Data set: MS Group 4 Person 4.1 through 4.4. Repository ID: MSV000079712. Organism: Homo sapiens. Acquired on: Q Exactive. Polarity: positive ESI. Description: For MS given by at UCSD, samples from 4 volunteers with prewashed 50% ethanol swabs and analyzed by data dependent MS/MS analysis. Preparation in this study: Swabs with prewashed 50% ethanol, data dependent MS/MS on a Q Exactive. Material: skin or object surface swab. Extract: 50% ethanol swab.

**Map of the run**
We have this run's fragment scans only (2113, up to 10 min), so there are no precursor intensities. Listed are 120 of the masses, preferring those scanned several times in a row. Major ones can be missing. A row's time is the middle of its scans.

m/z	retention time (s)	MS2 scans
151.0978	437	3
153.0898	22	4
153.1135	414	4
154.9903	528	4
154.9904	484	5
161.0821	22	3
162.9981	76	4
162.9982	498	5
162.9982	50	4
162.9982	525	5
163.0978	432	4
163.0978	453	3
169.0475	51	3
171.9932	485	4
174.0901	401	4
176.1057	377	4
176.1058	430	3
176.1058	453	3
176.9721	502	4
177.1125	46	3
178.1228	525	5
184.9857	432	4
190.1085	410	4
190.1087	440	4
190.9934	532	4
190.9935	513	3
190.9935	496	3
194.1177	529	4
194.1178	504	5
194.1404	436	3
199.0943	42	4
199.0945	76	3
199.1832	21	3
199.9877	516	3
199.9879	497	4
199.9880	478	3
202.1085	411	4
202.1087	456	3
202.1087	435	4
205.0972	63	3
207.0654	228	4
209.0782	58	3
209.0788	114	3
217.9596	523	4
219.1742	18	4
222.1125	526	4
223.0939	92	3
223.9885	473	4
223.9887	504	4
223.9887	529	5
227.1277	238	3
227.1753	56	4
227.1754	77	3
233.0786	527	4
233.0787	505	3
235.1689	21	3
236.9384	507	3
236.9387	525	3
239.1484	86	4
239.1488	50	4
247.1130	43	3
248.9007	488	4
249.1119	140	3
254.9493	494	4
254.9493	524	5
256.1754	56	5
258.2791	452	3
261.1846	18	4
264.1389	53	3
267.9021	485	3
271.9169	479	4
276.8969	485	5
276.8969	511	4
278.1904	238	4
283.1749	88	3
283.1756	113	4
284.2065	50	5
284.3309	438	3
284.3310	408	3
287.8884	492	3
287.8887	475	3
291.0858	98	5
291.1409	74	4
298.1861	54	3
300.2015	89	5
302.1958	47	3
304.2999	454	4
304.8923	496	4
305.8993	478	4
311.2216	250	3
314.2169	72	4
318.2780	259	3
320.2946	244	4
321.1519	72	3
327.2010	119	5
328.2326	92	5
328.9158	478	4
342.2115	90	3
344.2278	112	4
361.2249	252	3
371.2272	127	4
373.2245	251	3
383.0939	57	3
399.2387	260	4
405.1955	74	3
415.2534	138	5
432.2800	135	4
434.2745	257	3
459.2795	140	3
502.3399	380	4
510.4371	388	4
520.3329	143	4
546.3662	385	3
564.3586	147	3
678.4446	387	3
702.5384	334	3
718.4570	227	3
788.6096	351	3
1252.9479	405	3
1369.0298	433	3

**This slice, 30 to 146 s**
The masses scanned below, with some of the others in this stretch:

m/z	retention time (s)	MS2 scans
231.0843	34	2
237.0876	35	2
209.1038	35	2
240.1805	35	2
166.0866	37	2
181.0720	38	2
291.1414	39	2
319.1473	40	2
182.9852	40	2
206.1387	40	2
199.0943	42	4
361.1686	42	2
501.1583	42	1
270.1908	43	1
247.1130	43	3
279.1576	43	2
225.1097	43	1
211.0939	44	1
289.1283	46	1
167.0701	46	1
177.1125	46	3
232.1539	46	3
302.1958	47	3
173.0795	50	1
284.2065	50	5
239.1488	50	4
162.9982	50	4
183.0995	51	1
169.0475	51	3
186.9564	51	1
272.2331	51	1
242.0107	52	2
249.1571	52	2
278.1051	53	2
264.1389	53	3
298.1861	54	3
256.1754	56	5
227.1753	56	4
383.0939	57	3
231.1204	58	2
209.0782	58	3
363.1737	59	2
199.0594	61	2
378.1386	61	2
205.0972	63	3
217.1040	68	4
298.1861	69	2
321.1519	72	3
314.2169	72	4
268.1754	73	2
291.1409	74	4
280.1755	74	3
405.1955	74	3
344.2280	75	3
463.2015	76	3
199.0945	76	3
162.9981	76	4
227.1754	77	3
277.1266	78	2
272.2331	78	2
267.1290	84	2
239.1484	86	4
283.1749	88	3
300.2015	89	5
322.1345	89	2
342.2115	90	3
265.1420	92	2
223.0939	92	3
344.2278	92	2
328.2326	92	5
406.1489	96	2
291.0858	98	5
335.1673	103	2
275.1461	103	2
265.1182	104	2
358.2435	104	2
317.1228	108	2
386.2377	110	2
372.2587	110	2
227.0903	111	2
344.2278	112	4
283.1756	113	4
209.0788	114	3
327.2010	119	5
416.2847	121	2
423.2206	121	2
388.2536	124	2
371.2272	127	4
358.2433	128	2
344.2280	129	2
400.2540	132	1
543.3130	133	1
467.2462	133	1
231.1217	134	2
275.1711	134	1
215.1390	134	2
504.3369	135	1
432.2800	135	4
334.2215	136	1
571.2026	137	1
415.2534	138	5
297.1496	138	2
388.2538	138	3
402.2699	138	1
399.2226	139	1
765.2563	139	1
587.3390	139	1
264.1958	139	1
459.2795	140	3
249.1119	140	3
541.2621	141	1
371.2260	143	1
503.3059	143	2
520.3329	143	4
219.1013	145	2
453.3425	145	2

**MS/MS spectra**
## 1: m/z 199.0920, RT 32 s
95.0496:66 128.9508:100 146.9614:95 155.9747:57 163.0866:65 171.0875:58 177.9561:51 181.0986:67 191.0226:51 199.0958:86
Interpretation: Fragments with one fitting formula: 171.0875 C6H11N4O2+, 95.0496 C6H7O+.

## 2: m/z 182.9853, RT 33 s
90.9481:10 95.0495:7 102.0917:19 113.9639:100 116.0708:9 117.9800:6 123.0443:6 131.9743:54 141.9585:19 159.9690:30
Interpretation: Probably not a sample metabolite as such: iron adduct ion, FeC5H7N2O2+.

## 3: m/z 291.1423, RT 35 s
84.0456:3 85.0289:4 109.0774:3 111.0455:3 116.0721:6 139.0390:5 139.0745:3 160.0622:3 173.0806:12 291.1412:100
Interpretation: Fragments with one fitting formula: 85.0289 C4H5O2+.

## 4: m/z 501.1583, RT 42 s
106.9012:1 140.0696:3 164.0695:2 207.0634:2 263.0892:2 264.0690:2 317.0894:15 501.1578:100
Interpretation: Ion formula C20H30NaO13+; adduct and structure open. A better scan would help confirm this.

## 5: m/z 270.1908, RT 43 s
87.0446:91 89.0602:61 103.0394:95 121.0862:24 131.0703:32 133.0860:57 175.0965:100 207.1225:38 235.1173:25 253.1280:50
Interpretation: Likely formula C11H24O6 ([M+NH4]+, ion C11H28NO6+).
Fragment ions: 87.0446 C4H7O2+; 89.0602 C4H9O2+; 103.0394 C4H7O3+; 121.0862 C5H13O3+; 131.0703 C6H11O3+; 175.0965 C8H15O4+; 207.1225 C9H19O5+

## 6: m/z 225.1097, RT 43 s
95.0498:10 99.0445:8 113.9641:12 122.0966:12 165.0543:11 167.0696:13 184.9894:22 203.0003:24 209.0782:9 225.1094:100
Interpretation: Tentative composition C10H18NaO4+. A better scan would help confirm this.

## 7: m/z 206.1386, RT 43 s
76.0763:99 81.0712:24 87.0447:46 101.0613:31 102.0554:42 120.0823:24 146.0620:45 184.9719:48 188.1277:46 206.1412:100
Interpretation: Precursor loses H2O to 188.1277. Fragments with one fitting formula: 102.0554 C4H8NO2+, 87.0447 C4H7O2+, 76.0763 C3H10NO+.

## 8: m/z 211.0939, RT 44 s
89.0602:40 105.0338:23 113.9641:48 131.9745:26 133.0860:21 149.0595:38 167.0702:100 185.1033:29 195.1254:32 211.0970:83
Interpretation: Fragments with one fitting formula: 89.0602 C4H9O2+. Commonly read as 89.0602 (polyethylene glycol unit), though other structures fit.

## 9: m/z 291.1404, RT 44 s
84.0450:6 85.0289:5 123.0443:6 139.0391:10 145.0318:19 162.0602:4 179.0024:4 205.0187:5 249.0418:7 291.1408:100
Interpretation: Fragments with one fitting formula: 123.0443 C7H7O2+, 85.0289 C4H5O2+, 84.0450 C4H6NO+. Commonly read as 84.0450 (glutamate or glutamine fragment), though other structures fit.

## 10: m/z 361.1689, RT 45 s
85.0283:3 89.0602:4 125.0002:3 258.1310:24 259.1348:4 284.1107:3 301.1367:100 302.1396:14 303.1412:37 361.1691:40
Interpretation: Ranked ion formulas (unconfirmed): C18H25N4O2S+, score 0.32.

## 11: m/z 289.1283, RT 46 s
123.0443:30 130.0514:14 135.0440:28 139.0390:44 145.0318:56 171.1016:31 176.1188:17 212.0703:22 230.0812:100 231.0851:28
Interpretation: Fragments with one fitting formula: 123.0443 C7H7O2+.

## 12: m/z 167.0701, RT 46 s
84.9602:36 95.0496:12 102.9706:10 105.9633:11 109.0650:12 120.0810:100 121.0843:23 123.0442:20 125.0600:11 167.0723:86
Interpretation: Precursor loses C2H2O to 125.0600. Fragments with one fitting formula: 125.0600 C7H9O2+, 123.0442 C7H7O2+, 109.0650 C7H9O+, 95.0496 C6H7O+.

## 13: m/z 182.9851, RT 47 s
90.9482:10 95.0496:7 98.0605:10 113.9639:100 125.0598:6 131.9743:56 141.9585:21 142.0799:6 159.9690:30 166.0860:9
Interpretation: Probably not a sample metabolite as such: iron adduct ion, FeC5H7N2O2+. A better scan would help confirm this.

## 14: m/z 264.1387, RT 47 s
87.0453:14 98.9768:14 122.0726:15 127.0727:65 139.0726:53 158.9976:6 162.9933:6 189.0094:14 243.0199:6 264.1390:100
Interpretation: Unknown.

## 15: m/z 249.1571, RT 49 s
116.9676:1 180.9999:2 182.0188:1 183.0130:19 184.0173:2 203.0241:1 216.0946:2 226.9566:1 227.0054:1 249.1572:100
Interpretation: Ion formula C12H22N2NaO2+; adduct and structure open. This ion alone may not settle the call.

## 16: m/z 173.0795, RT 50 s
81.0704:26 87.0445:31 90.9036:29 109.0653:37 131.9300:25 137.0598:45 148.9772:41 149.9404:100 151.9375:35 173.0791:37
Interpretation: Precursor loses 2 H2O to 137.0598. Fragments with one fitting formula: 109.0653 C7H9O+, 87.0445 C4H7O2+, 81.0704 C6H9+.

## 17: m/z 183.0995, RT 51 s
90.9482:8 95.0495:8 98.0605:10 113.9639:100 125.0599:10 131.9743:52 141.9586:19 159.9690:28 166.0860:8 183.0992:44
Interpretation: Tentative composition C6H11N6O+. A better scan would help confirm this. Much of the strong signal is not assigned to this ion.

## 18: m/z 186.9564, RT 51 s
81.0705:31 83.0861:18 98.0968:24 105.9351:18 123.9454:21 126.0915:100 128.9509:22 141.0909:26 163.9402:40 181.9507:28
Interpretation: Probably not a sample metabolite as such: iron adduct ion, FeC4H5NO4+. A better scan would help confirm this.

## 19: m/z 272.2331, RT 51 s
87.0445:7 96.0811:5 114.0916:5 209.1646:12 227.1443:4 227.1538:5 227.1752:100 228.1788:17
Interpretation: Precursor loses C2H7N to 227.1752. Ranked ion formulas (unconfirmed): C14H30N3O2+, score 0.53. The first would be C14H29N3O2 as [M+H]+. Under C14H30N3O2+: assigned ions: 227.1752 C12H23N2O2+, 209.1646 C12H21N2O+, 114.0916 C6H12NO+, 96.0811 C6H10N+, 87.0445 C4H7O2+.

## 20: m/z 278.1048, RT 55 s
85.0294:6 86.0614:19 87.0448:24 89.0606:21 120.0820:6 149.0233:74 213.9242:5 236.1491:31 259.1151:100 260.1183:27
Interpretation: Fragments with one fitting formula: 89.0606 C4H9O2+, 87.0448 C4H7O2+, 85.0294 C4H5O2+. Commonly read as 89.0606 (polyethylene glycol unit), though other structures fit.

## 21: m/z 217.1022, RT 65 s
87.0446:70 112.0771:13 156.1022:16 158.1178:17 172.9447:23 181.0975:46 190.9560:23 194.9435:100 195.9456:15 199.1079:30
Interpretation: Fragments with one fitting formula: 158.1178 C8H16NO2+, 156.1022 C8H14NO2+, 87.0446 C4H7O2+.

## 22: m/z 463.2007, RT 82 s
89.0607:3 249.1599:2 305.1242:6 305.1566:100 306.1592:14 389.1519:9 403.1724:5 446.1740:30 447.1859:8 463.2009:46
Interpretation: Precursor loses NH3 to 446.1740. Ranked ion formulas (unconfirmed): C22H31N4O5S+, score 0.62. Under C22H31N4O5S+: assigned ions: 446.1740 C22H28N3O5S+, 389.1519 C20H25N2O4S+, 305.1566 C18H25O2S+, 305.1242 C14H17N4O4+.

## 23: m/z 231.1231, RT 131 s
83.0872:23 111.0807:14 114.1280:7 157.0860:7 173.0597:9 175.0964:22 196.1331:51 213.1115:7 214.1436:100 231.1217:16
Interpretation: Tentative composition C11H19O5+. A better scan would help confirm this. Much of the strong signal is not assigned to this ion.

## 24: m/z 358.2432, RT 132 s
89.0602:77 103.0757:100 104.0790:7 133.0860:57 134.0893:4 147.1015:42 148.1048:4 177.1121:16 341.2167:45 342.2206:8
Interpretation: [M+NH4]+ of C15H32O8, probably COCCOCCOCCOCCOCCOCCOCCO. Class: Organooxygen compounds.
Ranked candidates for C15H32O8 [M+NH4]+: COCCOCCOCCOCCOCCOCCOCCO (76%); other (24%)
Fragment ions: 89.0602 C4H9O2+; 103.0757 C5H11O2+ from *CCOCCOC; 147.1015 C7H15O3+ from *CCOCCOCCOC; 341.2167 C15H33O8+

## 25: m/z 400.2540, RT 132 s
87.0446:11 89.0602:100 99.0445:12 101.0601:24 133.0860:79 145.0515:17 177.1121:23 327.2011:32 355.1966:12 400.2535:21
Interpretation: Likely formula C17H34O9 ([M+NH4]+, ion C17H38NO9+).
Ranked candidates for C17H34O9 [M+NH4]+: CCOC(=O)CCOCCOCCOCCOCCOCCOCCO (24%); OCCOCCOCCOCCOCCOCCOCCOCC1CO1 (11%); other (65%)
Fragment ions: 87.0446 C4H7O2+; 89.0602 C4H9O2+; 99.0445 C5H7O2+; 101.0601 C5H9O2+; 327.2011 C14H31O8+; 355.1966 C15H31O9+; 400.2535 C17H38NO9+ (precursor)

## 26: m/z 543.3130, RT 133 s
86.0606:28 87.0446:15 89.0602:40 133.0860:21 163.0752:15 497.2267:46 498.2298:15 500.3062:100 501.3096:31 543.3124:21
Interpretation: Fragments with one fitting formula: 89.0602 C4H9O2+, 87.0446 C4H7O2+, 86.0606 C4H8NO+. Commonly read as 89.0602 (polyethylene glycol unit), though other structures fit.

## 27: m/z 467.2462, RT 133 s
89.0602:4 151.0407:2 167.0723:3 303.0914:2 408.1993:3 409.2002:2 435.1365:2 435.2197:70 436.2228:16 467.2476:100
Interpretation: Tentative composition C19H40NaO11+. This ion alone may not settle the call.
Fragment ions: 89.0602 C4H9O2+; 435.2197 C18H36NaO10+; 467.2476 C19H40NaO11+ (precursor)

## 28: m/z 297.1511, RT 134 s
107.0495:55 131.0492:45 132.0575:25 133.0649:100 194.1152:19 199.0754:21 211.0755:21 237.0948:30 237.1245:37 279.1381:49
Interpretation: Fragments with one fitting formula: 107.0495 C7H7O+.

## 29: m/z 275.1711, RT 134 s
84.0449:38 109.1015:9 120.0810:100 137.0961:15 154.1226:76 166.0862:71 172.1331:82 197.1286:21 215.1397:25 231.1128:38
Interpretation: Fragments with one fitting formula: 84.0449 C4H6NO+. Commonly read as 84.0449 (glutamate or glutamine fragment), though other structures fit. Ranked ion formulas (unconfirmed): C11H23N4O4+, score 0.36.

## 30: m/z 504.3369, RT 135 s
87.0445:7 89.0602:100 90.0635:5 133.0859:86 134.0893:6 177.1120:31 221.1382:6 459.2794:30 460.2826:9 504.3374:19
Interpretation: Tentatively CCOCCOCCOCCOCCOCCOCCOCCOCCOCCOCCO (C22H46O11, [M+NH4]+). Class: Organooxygen compounds.
Ranked candidates for C22H46O11 [M+NH4]+: CCOCCOCCOCCOCCOCCOCCOCCOCCOCCOCCO (64%); OCCOCCOCCOCCOCCCCOCCOCCOCCOCCOCCO (3%); other (33%)
Fragment ions: 87.0445 C4H7O2+; 89.0602 C4H9O2+; 221.1382 C10H21O5+; 459.2794 C20H43O11+; 504.3374 C22H50NO11+ (precursor)

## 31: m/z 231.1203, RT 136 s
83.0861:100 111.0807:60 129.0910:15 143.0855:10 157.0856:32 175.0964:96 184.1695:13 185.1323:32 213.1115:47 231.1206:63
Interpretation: Precursor loses H2O to 213.1115. Fragments with one fitting formula: 143.0855 C11H11+. Ranked ion formulas (unconfirmed): C9H20NaO5+, score 0.32.

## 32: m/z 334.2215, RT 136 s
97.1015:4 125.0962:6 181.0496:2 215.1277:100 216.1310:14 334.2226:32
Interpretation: Tentative composition C16H32NO6+. A better scan would help confirm this.
Fragment ions: 97.1015 C7H13+; 125.0962 C8H13O+; 215.1277 C11H19O4+; 334.2226 C16H32NO6+ (precursor)

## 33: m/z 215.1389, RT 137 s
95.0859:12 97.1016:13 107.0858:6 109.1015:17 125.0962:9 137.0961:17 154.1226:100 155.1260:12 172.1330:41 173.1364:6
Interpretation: Ion formula C10H19N2O3+; adduct and structure open.
Fragment ions: 95.0859 C7H11+; 97.1016 C7H13+; 107.0858 C8H11+; 109.1015 C8H13+; 125.0962 C8H13O+; 137.0961 C9H13O+; 154.1226 C9H16NO+; 172.1330 C9H18NO2+

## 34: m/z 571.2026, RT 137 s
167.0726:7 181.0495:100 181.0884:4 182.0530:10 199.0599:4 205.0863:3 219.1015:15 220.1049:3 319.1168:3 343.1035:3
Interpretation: Likely formula C26H34O14 ([M+H]+, ion C26H35O14+).
Fragment ions: 181.0495 C9H9O4+; 199.0599 C9H11O5+; 219.1015 C13H15O3+

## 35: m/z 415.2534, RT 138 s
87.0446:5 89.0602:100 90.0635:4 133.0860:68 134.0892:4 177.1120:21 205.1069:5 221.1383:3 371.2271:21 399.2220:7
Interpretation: C18H38O10, seen as [M+H]+. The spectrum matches Nonaethylene glycol, OCCOCCOCCOCCOCCOCCOCCOCCOCCO (MSI level 2).
Fragment ions: 87.0446 C4H7O2+; 89.0602 C4H9O2+ from *CCOCCO; 221.1383 C10H21O5+ from *CCOCCOCCOCCOCCO; 371.2271 C16H35O9+

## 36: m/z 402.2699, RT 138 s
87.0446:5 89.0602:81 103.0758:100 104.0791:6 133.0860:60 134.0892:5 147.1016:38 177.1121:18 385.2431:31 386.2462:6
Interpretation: [M+NH4]+ of C17H36O9, probably COCCOCCOCCOCCOCCOCCOCCOCCO.
Ranked candidates for C17H36O9 [M+NH4]+: COCCOCCOCCOCCOCCOCCOCCOCCO (77%); other (23%)
Fragment ions: 87.0446 C4H7O2+; 89.0602 C4H9O2+; 103.0758 C5H11O2+ from *CCOCCOC; 147.1016 C7H15O3+ from *CCOCCOCCOC; 385.2431 C17H37O9+

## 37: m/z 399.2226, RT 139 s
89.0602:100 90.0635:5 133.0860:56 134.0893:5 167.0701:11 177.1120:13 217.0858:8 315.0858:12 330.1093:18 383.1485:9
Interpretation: Likely formula C17H34O10 ([M+H]+, ion C17H35O10+).
Ranked candidates for C17H34O10 [M+H]+: O=COCCOCCOCCOCCOCCOCCOCCOCCO (in silico) (18%); O=C(O)CCOCCOCCOCCOCCOCCOCCOCCO (9%); other (73%)
Fragment ions: 89.0602 C4H9O2+; 167.0701 C9H11O3+; 217.0858 C13H13O3+

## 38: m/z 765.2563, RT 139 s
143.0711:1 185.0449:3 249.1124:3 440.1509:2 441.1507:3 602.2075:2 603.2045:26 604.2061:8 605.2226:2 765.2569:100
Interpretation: Likely Eleutheroside E, COc1cc(C2OCC3C(c4cc(OC)c(OC5OC(CO)C(O)C(O)C5O)c(OC)c4)OCC23)cc(OC)c1OC1OC(CO)C(O)C(O)C1O or a close isomer (C34H46O18, [M+Na]+).
Fragment ions: 143.0711 C7H11O3+; 185.0449 C8H9O5+; 249.1124 C14H17O4+; 441.1507 C22H26NaO8+; 603.2045 C28H36NaO13+; 765.2569 C34H46NaO18+ (precursor)

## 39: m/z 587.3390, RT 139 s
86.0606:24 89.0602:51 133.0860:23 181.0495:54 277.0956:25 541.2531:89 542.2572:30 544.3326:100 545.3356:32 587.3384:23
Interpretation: Fragments with one fitting formula: 89.0602 C4H9O2+, 86.0606 C4H8NO+. Commonly read as 89.0602 (polyethylene glycol unit), though other structures fit.

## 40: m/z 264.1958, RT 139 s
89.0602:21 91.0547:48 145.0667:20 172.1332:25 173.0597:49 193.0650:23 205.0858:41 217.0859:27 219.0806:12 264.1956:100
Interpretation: Likely formula C16H26NO2 ([M]+, ion C16H26NO2+).

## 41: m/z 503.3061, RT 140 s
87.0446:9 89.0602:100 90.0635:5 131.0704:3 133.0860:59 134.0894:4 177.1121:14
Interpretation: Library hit: undecaethylene glycol; C22H46O12; [M+H]+; OCCOCCOCCOCCOCCOCCOCCOCCOCCOCCOCCO.
Fragment ions: 87.0446 C4H7O2+; 89.0602 C4H9O2+ from *CCOCCO; 131.0704 C6H11O3+

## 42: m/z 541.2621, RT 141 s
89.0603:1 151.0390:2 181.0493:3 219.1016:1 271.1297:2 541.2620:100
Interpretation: Comes out with scan 41, and together they fit one molecule, C22H46O12, as [M+H]+ there and [M+K]+ here. [M+K]+ of C22H46O12, probably undecaethylene glycol, OCCOCCOCCOCCOCCOCCOCCOCCOCCOCCOCCO. This ion alone may not settle the call.
Fragment ions: 89.0603 C4H9O2+ from *CCOCCO; 151.0390 C8H7O3+; 181.0493 C9H9O4+; 219.1016 C13H15O3+; 541.2620 C22H46KO12+ (precursor)

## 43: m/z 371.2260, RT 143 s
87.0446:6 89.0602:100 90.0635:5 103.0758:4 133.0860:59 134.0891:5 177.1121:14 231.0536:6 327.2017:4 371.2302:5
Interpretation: [M+H]+ of C16H34O9, probably Octaethylene glycol, OCCOCCOCCOCCOCCOCCOCCOCCO.
Ranked candidates for C16H34O9 [M+H]+: Octaethylene glycol, OCCOCCOCCOCCOCCOCCOCCOCCO (90%); other (10%)
Fragment ions: 87.0446 C4H7O2+; 89.0602 C4H9O2+ from *CCOCCO; 103.0758 C5H11O2+; 371.2302 C16H35O9+ (precursor)

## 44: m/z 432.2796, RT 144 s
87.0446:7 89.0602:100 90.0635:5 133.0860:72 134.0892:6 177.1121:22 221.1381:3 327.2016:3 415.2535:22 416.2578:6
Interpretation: Appears at about the same time as scan 35, and the two masses fit one molecule, C18H38O10, as [M+H]+ there and [M+NH4]+ here. [M+NH4]+ of C18H38O10, probably Nonaethylene glycol, OCCOCCOCCOCCOCCOCCOCCOCCOCCO.
Ranked candidates for C18H38O10 [M+NH4]+: Nonaethylene glycol, OCCOCCOCCOCCOCCOCCOCCOCCOCCO (88%); other (12%)
Fragment ions: 87.0446 C4H7O2+; 89.0602 C4H9O2+ from *CCOCCO; 415.2535 C18H39O10+

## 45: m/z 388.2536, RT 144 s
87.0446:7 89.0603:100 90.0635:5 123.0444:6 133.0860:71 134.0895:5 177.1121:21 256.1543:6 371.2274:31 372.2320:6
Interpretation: Appears at about the same time as scan 43, and together they fit one molecule, C16H34O9, as [M+H]+ there and [M+NH4]+ here. [M+NH4]+ of C16H34O9, probably Octaethylene glycol, OCCOCCOCCOCCOCCOCCOCCOCCO.
Ranked candidates for C16H34O9 [M+NH4]+: Octaethylene glycol, OCCOCCOCCOCCOCCOCCOCCOCCO (89%); other (11%)
Fragment ions: 87.0446 C4H7O2+; 89.0603 C4H9O2+ from *CCOCCO; 123.0444 C7H7O2+; 256.1543 C13H22NO4+; 371.2274 C16H35O9+

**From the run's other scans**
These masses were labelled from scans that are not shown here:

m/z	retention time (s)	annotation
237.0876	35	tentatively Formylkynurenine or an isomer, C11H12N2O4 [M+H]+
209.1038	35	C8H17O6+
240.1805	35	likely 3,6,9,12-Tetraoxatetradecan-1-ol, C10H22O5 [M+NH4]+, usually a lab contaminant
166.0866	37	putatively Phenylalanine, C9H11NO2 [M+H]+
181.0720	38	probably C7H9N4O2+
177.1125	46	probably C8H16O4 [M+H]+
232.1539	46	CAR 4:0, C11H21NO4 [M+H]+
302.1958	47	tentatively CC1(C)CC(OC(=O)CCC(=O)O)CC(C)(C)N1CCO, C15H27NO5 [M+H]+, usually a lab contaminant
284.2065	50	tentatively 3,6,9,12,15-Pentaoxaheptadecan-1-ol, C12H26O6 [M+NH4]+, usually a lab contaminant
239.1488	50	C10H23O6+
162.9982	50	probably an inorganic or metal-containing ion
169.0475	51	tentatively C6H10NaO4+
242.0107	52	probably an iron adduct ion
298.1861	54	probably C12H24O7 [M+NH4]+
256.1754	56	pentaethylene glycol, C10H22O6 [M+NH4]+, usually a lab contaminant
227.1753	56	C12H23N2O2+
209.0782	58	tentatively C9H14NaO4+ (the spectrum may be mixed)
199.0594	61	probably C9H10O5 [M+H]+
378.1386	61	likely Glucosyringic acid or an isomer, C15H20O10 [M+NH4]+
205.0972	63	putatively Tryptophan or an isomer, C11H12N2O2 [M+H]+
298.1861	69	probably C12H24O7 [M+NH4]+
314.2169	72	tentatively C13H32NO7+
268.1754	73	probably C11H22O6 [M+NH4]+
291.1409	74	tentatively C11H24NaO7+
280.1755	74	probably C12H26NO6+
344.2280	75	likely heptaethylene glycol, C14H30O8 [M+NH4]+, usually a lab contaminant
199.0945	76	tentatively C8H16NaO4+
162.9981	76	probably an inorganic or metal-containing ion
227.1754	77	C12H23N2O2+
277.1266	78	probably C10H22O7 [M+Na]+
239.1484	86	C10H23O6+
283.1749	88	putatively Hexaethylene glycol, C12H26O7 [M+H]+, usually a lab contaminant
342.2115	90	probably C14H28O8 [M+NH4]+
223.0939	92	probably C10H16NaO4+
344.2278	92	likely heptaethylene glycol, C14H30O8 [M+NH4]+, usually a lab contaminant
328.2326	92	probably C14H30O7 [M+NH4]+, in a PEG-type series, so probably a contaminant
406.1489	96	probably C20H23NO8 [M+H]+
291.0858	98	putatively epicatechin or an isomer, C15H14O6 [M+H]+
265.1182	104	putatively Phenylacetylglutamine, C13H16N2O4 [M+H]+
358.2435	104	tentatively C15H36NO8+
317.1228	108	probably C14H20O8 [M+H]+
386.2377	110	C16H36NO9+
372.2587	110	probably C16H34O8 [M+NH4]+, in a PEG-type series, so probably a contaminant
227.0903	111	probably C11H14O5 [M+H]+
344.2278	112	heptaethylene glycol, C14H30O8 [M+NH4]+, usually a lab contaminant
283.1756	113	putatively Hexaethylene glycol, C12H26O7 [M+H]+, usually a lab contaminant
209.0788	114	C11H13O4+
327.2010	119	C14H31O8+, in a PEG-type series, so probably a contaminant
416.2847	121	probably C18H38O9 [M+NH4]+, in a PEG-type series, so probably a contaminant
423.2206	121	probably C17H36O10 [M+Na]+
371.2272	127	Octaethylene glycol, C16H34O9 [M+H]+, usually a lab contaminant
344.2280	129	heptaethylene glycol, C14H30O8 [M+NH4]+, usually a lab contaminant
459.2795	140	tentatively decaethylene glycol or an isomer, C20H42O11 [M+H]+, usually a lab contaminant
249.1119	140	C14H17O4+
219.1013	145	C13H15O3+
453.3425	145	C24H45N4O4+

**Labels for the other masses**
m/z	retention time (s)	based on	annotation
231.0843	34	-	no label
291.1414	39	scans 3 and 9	no label
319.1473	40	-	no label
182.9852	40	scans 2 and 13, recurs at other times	probably an iron adduct ion (perhaps background, or a peak's tail)
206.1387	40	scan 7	no label
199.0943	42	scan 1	no label
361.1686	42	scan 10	no label
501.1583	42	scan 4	probably C20H30NaO13+
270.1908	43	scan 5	probably C11H24O6 [M+NH4]+
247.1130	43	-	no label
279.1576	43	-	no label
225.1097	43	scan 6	tentatively C10H18NaO4+
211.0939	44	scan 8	no label
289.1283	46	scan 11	no label
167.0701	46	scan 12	no label
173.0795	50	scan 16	no label
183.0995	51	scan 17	tentatively C6H11N6O+ (the spectrum may be mixed)
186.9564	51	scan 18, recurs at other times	probably an iron adduct ion (perhaps background, or a peak's tail)
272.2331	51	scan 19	no label
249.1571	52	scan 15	probably C12H22N2NaO2+
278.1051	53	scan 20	no label
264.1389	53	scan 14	no label
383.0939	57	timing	probably [M+Na]+ of the molecule that gives 378.1386 (likely Glucosyringic acid or an isomer)
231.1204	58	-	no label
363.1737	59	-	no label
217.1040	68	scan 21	no label
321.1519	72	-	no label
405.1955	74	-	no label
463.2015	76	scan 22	no label
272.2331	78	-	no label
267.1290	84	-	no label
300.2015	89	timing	probably [M+NH4]+ of the molecule that gives 283.1749 (putatively Hexaethylene glycol), usually a lab contaminant
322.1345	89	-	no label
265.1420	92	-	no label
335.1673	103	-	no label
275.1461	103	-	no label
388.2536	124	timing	probably [M+NH4]+ of the molecule that gives 371.2272 (Octaethylene glycol), usually a lab contaminant
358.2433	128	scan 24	likely COCCOCCOCCOCCOCCOCCOCCO, C15H32O8 [M+NH4]+, usually a lab contaminant
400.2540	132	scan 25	probably C17H34O9 [M+NH4]+
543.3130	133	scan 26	no label
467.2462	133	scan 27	tentatively C19H40NaO11+
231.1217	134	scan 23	tentatively C11H19O5+ (the spectrum may be mixed)
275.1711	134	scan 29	no label
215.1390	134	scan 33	C10H19N2O3+
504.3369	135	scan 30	tentatively CCOCCOCCOCCOCCOCCOCCOCCOCCOCCOCCO, C22H46O11 [M+NH4]+, usually a lab contaminant
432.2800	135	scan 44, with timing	probably [M+NH4]+ of the molecule that gives 415.2534 (putatively Nonaethylene glycol), usually a lab contaminant
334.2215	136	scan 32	tentatively C16H32NO6+
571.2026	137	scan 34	probably C26H34O14 [M+H]+
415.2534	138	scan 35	putatively Nonaethylene glycol, C18H38O10 [M+H]+, usually a lab contaminant
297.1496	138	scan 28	no label
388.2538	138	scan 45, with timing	probably [M+NH4]+ of the molecule that gives 371.2260 (likely Octaethylene glycol), usually a lab contaminant
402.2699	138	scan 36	likely COCCOCCOCCOCCOCCOCCOCCOCCO, C17H36O9 [M+NH4]+, usually a lab contaminant
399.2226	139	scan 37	probably C17H34O10 [M+H]+, in a PEG-type series, so probably a contaminant
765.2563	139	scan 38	likely Eleutheroside E or an isomer, C34H46O18 [M+Na]+
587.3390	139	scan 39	no label
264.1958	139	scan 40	probably C16H26NO2 [M]+
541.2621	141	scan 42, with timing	probably [M+K]+ of the molecule that gives 503.3059 (putatively undecaethylene glycol), usually a lab contaminant
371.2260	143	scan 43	likely Octaethylene glycol, C16H34O9 [M+H]+, usually a lab contaminant
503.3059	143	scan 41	putatively undecaethylene glycol, C22H46O12 [M+H]+, usually a lab contaminant
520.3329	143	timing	probably [M+NH4]+ of the molecule that gives 503.3059 (putatively undecaethylene glycol), usually a lab contaminant

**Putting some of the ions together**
- At 61 s, 2 masses probably come from one molecule, likely Glucosyringic acid or an isomer (C15H20O10): 378.1386 [M+NH4]+ and 383.0939 [M+Na]+.
- At 88 s, 2 masses probably come from one molecule, putatively Hexaethylene glycol (C12H26O7), usually a lab contaminant: 283.1749 [M+H]+ and 300.2015 [M+NH4]+.
- At 127 s, 2 masses probably come from one molecule, Octaethylene glycol (C16H34O9), usually a lab contaminant: 371.2272 [M+H]+ and 388.2536 [M+NH4]+.
- At 138 s, 2 masses probably come from one molecule, putatively Nonaethylene glycol (C18H38O10), usually a lab contaminant: 415.2534 [M+H]+ and 432.2800 [M+NH4]+.
- At 143 s, 2 masses probably come from one molecule, likely Octaethylene glycol (C16H34O9), usually a lab contaminant: 371.2260 [M+H]+ and 388.2538 [M+NH4]+.
- At 143 s, 3 masses probably come from one molecule, putatively undecaethylene glycol (C22H46O12), usually a lab contaminant: 503.3059 [M+H]+, 520.3329 [M+NH4]+ and 541.2621 [M+K]+.